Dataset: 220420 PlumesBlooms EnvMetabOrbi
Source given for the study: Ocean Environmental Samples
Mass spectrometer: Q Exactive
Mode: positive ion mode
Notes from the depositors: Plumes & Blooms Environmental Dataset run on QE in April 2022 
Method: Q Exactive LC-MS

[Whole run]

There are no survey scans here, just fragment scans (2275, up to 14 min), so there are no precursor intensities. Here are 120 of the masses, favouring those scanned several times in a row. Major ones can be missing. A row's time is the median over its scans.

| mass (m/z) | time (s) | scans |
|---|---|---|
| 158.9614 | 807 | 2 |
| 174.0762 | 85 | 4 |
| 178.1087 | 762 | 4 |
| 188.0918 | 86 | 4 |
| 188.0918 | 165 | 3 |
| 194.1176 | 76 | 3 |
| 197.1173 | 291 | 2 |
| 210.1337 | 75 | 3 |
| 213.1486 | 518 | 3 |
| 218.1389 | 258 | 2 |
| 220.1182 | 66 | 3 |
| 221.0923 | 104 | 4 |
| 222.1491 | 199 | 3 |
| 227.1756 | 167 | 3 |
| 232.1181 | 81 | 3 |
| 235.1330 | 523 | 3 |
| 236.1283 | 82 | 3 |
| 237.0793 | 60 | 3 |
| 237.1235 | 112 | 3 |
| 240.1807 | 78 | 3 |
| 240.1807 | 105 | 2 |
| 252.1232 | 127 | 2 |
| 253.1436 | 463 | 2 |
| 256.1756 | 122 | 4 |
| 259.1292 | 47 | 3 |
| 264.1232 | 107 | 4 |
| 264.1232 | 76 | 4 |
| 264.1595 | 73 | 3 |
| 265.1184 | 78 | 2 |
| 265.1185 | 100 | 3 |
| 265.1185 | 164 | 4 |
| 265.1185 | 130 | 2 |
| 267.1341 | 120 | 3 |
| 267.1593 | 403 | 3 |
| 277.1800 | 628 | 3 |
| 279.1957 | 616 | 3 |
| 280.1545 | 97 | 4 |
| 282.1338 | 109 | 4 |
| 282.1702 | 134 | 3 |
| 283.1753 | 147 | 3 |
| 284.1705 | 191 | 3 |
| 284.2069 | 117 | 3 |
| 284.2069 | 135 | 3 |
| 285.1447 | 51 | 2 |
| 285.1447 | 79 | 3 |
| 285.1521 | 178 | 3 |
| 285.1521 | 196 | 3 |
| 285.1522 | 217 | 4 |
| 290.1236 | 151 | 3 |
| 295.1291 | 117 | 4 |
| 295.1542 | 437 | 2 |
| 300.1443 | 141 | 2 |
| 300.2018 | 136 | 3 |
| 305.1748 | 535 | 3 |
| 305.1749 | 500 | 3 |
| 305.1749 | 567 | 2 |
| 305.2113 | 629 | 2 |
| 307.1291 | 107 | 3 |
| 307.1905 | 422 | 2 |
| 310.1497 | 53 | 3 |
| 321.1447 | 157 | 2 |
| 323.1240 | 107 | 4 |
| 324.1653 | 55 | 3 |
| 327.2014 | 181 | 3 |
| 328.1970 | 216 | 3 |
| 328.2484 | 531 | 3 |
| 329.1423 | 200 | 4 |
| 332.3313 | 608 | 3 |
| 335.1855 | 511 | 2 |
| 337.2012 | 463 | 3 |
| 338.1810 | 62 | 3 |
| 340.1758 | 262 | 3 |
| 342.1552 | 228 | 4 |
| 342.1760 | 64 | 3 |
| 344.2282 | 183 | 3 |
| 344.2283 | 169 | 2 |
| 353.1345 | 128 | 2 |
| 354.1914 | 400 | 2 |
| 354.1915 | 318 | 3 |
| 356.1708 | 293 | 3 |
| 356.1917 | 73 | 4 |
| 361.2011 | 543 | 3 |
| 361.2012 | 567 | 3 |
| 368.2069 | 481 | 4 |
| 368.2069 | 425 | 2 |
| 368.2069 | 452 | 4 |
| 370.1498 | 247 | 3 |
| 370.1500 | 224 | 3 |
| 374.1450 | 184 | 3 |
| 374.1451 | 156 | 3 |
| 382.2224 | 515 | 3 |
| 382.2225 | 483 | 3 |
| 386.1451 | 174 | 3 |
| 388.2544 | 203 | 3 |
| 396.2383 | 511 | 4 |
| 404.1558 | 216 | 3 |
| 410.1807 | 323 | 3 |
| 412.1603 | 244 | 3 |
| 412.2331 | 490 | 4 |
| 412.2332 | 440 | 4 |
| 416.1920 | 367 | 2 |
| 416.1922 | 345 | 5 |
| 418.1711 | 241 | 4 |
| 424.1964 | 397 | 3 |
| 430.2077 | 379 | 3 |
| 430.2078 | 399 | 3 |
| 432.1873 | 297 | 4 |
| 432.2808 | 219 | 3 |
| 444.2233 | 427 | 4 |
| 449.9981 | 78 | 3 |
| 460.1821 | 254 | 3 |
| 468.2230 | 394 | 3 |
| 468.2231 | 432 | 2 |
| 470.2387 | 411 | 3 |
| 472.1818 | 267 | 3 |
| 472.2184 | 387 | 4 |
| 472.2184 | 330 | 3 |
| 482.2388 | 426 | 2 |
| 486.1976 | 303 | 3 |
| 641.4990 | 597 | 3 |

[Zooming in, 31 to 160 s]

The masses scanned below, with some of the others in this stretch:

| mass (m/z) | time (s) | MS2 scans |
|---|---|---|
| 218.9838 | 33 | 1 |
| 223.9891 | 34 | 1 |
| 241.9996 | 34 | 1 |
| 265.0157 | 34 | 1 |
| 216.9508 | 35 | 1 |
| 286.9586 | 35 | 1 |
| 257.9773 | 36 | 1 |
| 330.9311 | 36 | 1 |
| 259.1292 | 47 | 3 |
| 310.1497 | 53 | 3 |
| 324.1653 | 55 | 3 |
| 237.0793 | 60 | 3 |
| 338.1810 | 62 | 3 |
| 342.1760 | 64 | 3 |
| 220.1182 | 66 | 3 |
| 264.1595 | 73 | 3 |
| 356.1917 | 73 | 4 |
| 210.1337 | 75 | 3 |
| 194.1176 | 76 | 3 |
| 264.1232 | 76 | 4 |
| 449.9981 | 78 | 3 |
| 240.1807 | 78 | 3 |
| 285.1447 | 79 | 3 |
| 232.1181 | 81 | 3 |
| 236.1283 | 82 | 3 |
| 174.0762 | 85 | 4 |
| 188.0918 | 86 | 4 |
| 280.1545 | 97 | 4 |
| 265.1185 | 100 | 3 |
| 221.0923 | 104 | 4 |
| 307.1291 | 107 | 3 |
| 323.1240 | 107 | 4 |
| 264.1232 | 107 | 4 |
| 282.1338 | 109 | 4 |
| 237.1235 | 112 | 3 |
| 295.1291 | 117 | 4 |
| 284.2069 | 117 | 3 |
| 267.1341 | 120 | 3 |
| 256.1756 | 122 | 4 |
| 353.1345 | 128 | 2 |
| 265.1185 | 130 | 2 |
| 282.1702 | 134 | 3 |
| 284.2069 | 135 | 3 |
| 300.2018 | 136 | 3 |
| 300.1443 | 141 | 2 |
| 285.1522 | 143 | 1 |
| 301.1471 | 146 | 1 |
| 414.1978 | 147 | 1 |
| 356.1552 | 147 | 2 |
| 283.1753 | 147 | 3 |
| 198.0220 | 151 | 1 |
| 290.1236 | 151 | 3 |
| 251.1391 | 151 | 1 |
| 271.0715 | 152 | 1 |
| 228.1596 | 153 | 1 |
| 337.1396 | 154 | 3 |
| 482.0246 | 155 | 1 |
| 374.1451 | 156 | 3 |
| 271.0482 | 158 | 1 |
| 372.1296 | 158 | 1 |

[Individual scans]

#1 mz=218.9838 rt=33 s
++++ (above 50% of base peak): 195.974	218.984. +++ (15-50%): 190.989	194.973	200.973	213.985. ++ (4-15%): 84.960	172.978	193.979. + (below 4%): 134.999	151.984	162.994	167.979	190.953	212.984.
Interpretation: Reads as inorganic or metal-containing ion.

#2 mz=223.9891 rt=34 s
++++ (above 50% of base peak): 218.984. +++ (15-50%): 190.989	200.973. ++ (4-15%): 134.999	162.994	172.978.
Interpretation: Reads as metal adduct ion.

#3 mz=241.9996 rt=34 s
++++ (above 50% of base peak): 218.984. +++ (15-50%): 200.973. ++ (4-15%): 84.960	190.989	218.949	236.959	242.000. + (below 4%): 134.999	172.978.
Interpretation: Reads as inorganic or metal-containing ion.

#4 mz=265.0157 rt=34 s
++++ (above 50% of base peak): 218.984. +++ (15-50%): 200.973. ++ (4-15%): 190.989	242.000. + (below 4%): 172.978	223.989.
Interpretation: Reads as metal adduct ion.

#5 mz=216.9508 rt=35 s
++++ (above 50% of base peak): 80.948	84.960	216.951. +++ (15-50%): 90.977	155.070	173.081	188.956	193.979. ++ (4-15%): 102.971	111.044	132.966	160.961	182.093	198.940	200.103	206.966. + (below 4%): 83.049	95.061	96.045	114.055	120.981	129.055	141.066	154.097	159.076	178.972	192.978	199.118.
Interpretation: Reads as inorganic or metal-containing ion.

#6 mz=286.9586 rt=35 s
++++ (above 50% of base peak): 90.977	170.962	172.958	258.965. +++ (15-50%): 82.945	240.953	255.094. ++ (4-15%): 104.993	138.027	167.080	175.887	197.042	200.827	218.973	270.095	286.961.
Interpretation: Reads as inorganic or metal-containing ion.

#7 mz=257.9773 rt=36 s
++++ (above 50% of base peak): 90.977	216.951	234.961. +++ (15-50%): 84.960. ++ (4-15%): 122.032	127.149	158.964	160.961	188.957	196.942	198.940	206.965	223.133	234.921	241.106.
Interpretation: Reads as inorganic or metal-containing ion.

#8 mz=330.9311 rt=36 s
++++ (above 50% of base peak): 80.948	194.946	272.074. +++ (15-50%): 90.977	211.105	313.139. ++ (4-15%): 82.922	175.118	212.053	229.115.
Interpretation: Reads as inorganic or metal-containing ion.

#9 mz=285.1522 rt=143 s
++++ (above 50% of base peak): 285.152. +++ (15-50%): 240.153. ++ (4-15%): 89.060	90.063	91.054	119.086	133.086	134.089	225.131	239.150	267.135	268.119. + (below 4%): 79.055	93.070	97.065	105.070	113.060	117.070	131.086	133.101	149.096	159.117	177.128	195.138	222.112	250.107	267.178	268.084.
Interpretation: Ion formula probably C15H25O3S+. A better scan would help confirm this.
Assigned peaks: 285.152 C15H25O3S+ precursor; 225.131 C13H21OS+; 195.138 C12H19O2+; 177.128 C12H17O+; 159.117 C12H15+; 149.096 C10H13O+; 131.086 C10H11+; 119.086 C9H11+; 117.070 C9H9+; 113.060 C6H9O2+; 105.070 C8H9+; 97.065 C6H9O+; 93.070 C7H9+; 91.054 C7H7+; 79.055 C6H7+

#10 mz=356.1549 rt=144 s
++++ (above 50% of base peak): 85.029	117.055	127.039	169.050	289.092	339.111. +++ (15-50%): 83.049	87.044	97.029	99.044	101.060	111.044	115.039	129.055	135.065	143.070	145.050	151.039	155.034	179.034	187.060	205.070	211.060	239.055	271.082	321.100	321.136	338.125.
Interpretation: C13H26NO10+; most likely C13H22O10 as [M+NH4]+. No structure assigned.
Assigned peaks: 289.092 C12H17O8+; 271.082 C12H15O7+; 239.055 C11H11O6+; 211.060 C10H11O5+; 205.070 C8H13O6+; 187.060 C8H11O5+; 179.034 C9H7O4+; 169.050 C8H9O4+; 155.034 C7H7O4+; 151.039 C8H7O3+; 145.050 C6H9O4+; 143.070 C7H11O3+; 135.065 C5H11O4+; 129.055 C6H9O3+; 127.039 C6H7O3+; 117.055 C5H9O3+; 115.039 C5H7O3+; 111.044 C6H7O2+; 101.060 C5H9O2+; 99.044 C5H7O2+; 97.029 C5H5O2+; 87.044 C4H7O2+; 85.029 C4H5O2+; 83.049 C5H7O+

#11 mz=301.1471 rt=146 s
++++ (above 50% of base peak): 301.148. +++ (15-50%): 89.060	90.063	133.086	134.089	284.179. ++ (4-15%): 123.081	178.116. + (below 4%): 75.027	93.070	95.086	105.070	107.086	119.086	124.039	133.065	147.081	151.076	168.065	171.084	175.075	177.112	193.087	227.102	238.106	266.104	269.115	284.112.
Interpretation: Small ions: 151.076 C9H11O2+, 123.081 C8H11O+, 119.086 C9H11+, 107.086 C8H11+, 105.070 C8H9+, 95.086 C7H11+, 93.070 C7H9+, 89.060 C4H9O2+.

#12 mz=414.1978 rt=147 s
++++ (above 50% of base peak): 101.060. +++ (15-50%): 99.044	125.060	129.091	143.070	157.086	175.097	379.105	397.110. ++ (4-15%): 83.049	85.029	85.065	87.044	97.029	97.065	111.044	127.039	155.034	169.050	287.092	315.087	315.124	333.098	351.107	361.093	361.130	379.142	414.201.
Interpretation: Ion formula probably C16H32NO11+.
Assigned peaks: 414.201 C16H32NO11+ precursor; 175.097 C8H15O4+; 169.050 C8H9O4+; 157.086 C8H13O3+; 155.034 C7H7O4+; 143.070 C7H11O3+; 129.091 C7H13O2+; 127.039 C6H7O3+; 125.060 C7H9O2+; 111.044 C6H7O2+; 101.060 C5H9O2+; 99.044 C5H7O2+; 97.065 C6H9O+; 97.029 C5H5O2+; 87.044 C4H7O2+; 85.065 C5H9O+; 85.029 C4H5O2+; 83.049 C5H7O+

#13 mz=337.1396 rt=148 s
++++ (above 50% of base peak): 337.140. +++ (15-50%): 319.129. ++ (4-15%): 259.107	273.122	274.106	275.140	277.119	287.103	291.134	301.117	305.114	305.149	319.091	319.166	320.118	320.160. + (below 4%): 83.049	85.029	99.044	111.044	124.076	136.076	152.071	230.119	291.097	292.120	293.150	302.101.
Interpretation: C16H21N2O6+; most likely C16H20N2O6 as [M+H]+. No structure assigned.
Assigned peaks: 337.140 C16H21N2O6+ precursor; 319.129 C16H19N2O5+; 305.114 C15H17N2O5+; 293.150 C15H21N2O4+; 291.134 C15H19N2O4+; 287.103 C15H15N2O4+; 277.119 C14H17N2O4+; 275.140 C15H19N2O3+; 273.122 C12H19NO6+•; 152.071 C8H10NO2+; 136.076 C8H10NO+; 124.076 C7H10NO+; 111.044 C6H7O2+; 99.044 C5H7O2+; 85.029 C4H5O2+; 83.049 C5H7O+

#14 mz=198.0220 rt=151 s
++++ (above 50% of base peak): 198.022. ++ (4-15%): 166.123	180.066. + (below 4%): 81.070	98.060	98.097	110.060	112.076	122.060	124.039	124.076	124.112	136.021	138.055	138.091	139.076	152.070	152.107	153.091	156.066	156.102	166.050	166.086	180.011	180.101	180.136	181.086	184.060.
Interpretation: Small ions: 138.055 C7H8NO2+, 124.039 C6H6NO2+, 122.060 C7H8NO+, 110.060 C6H8NO+.

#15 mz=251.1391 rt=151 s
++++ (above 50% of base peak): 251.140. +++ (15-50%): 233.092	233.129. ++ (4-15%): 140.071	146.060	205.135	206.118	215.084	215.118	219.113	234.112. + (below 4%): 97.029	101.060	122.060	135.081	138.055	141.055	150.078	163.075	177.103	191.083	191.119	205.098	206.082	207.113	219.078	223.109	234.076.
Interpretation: C13H19N2O3+; most likely C13H18N2O3 as [M+H]+. No structure assigned.
Assigned peaks: 251.140 C13H19N2O3+ precursor; 234.112 C13H16NO3+; 233.129 C13H17N2O2+; 219.113 C12H15N2O2+; 215.118 C13H15N2O+; 207.113 C11H15N2O2+; 206.118 C12H16NO2+; 206.082 C11H12NO3+; 205.135 C12H17N2O+; 205.098 C11H13N2O2+; 177.103 C10H13N2O+; 163.075 C10H11O2+; 146.060 C9H8NO+; 141.055 C7H9O3+; 140.071 C7H10NO2+; 138.055 C7H8NO2+; 135.081 C9H11O+; 122.060 C7H8NO+; 101.060 C5H9O2+; 97.029 C5H5O2+

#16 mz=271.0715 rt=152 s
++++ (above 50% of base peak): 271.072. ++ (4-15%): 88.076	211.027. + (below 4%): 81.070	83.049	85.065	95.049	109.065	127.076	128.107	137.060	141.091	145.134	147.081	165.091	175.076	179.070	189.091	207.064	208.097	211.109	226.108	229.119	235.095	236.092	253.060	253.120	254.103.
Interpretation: Neutral losses: H2O to 253.060. Ranked ion formulas (unconfirmed): C14H11N2O4+, score 0.93. Top candidate: [M+H]+ of C14H10N2O4. If C14H11N2O4+: fragments: 253.060 C14H9N2O3+, 175.076 C11H11O2+, 95.049 C6H7O+.

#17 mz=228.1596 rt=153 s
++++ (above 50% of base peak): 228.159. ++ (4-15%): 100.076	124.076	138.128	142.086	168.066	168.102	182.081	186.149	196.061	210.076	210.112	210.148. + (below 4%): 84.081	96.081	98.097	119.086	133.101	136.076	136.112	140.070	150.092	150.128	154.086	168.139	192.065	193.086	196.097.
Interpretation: C12H22NO3+; most likely C12H21NO3 as [M+H]+. No structure assigned.
Assigned peaks: 228.159 C12H22NO3+ precursor; 186.149 C10H20NO2+; 168.139 C10H18NO+; 168.102 C9H14NO2+; 154.086 C8H12NO2+; 150.128 C10H16N+; 150.092 C9H12NO+; 142.086 C7H12NO2+; 140.070 C7H10NO2+; 138.128 C9H16N+; 136.112 C9H14N+; 124.076 C7H10NO+; 119.086 C9H11+; 100.076 C5H10NO+; 98.097 C6H12N+; 96.081 C6H10N+; 84.081 C5H10N+

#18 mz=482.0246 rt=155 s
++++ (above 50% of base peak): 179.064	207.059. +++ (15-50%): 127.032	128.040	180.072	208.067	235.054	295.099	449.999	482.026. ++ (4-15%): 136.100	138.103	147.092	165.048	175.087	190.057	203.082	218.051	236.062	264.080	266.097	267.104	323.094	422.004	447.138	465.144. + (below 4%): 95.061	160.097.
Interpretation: Neutral losses: CH4O to 449.999. Small ions: 147.092 C9H11N2+.

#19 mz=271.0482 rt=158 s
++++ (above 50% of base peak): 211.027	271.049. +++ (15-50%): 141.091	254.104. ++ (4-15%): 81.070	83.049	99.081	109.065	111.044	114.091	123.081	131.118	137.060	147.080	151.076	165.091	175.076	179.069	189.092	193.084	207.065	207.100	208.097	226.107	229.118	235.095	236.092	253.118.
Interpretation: Neutral losses: C2H4O2 to 211.027. Small ions: 151.076 C9H11O2+, 137.060 C8H9O2+, 123.081 C8H11O+, 111.044 C6H7O2+, 109.065 C7H9O+, 99.081 C6H11O+, 83.049 C5H7O+, 81.070 C6H9+. Ranked ion formulas (unconfirmed): C11H12ClN2O4+, score 0.29.

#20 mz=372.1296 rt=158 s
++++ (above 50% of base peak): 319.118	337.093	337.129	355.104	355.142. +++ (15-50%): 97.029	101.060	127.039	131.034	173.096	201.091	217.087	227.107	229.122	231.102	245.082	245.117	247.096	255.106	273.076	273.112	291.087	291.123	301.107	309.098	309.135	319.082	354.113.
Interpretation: Composition C16H22NO9+; not identified further.
Assigned peaks: 337.093 C16H17O8+; 319.082 C16H15O7+; 291.087 C15H15O6+; 273.076 C15H13O5+; 247.096 C14H15O4+; 245.117 C15H17O3+; 245.082 C14H13O4+; 231.102 C14H15O3+; 229.122 C15H17O2+; 227.107 C15H15O2+; 217.087 C13H13O3+; 201.091 C13H13O2+; 173.096 C12H13O+; 131.034 C5H7O4+; 127.039 C6H7O3+; 101.060 C5H9O2+; 97.029 C5H5O2+

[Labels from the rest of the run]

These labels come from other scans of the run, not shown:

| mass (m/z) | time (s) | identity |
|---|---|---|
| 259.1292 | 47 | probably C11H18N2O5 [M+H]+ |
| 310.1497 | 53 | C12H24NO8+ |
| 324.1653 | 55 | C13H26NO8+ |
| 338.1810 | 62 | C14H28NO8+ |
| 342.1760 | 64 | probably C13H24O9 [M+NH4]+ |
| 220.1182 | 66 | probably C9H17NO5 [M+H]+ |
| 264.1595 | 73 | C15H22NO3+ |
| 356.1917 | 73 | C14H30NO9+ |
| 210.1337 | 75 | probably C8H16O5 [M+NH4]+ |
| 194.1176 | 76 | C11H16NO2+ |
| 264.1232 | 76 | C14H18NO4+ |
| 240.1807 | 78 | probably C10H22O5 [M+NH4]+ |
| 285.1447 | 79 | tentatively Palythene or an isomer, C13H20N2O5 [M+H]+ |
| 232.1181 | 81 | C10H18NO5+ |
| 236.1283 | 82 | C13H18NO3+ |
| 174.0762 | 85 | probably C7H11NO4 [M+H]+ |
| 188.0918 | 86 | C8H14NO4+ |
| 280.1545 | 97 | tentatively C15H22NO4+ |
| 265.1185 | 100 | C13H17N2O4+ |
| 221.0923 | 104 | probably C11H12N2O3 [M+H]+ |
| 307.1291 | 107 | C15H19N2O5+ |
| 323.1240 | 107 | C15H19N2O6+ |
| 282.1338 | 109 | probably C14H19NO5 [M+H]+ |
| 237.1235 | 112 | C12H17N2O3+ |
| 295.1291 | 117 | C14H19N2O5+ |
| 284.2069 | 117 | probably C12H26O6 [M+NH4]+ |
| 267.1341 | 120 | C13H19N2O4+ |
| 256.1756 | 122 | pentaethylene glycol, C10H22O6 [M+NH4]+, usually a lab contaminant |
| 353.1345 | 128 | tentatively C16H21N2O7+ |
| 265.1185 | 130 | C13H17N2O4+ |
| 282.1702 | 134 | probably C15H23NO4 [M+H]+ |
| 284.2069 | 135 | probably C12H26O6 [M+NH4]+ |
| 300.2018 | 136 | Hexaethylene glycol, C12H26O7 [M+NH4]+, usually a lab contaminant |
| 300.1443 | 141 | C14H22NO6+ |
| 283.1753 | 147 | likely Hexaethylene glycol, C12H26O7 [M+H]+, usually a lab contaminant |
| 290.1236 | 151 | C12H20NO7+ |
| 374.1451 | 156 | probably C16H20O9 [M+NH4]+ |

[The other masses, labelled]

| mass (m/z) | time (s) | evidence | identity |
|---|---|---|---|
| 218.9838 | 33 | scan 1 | probably an inorganic or metal-containing ion |
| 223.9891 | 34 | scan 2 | probably a metal adduct ion |
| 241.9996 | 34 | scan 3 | probably an inorganic or metal-containing ion |
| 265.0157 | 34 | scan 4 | probably a metal adduct ion |
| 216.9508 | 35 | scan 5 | probably an inorganic or metal-containing ion |
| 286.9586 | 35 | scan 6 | probably an inorganic or metal-containing ion |
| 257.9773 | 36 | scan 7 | probably an inorganic or metal-containing ion |
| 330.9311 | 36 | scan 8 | probably an inorganic or metal-containing ion |
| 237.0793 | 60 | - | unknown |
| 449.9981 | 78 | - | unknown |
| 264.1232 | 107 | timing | probably [M+H-H2O]+ of the molecule that gives 282.1338 (C14H19NO5) |
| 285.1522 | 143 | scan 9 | tentatively C15H25O3S+ |
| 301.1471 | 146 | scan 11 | unknown |
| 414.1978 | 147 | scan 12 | tentatively C16H32NO11+ |
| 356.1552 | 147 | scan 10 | probably C13H22O10 [M+NH4]+ |
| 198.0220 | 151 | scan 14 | unknown |
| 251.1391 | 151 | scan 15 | probably C13H18N2O3 [M+H]+ |
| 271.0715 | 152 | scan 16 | unknown |
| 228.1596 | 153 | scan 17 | probably C12H21NO3 [M+H]+ |
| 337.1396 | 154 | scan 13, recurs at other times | probably C16H20N2O6 [M+H]+ (perhaps background, or a peak's tail) |
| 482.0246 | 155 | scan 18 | unknown |
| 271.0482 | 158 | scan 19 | unknown |
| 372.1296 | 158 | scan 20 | C16H22NO9+ |

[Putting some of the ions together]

- At 109 s, 2 masses probably come from one molecule, C14H19NO5: 282.1338 [M+H]+ and 264.1232 [M+H-H2O]+.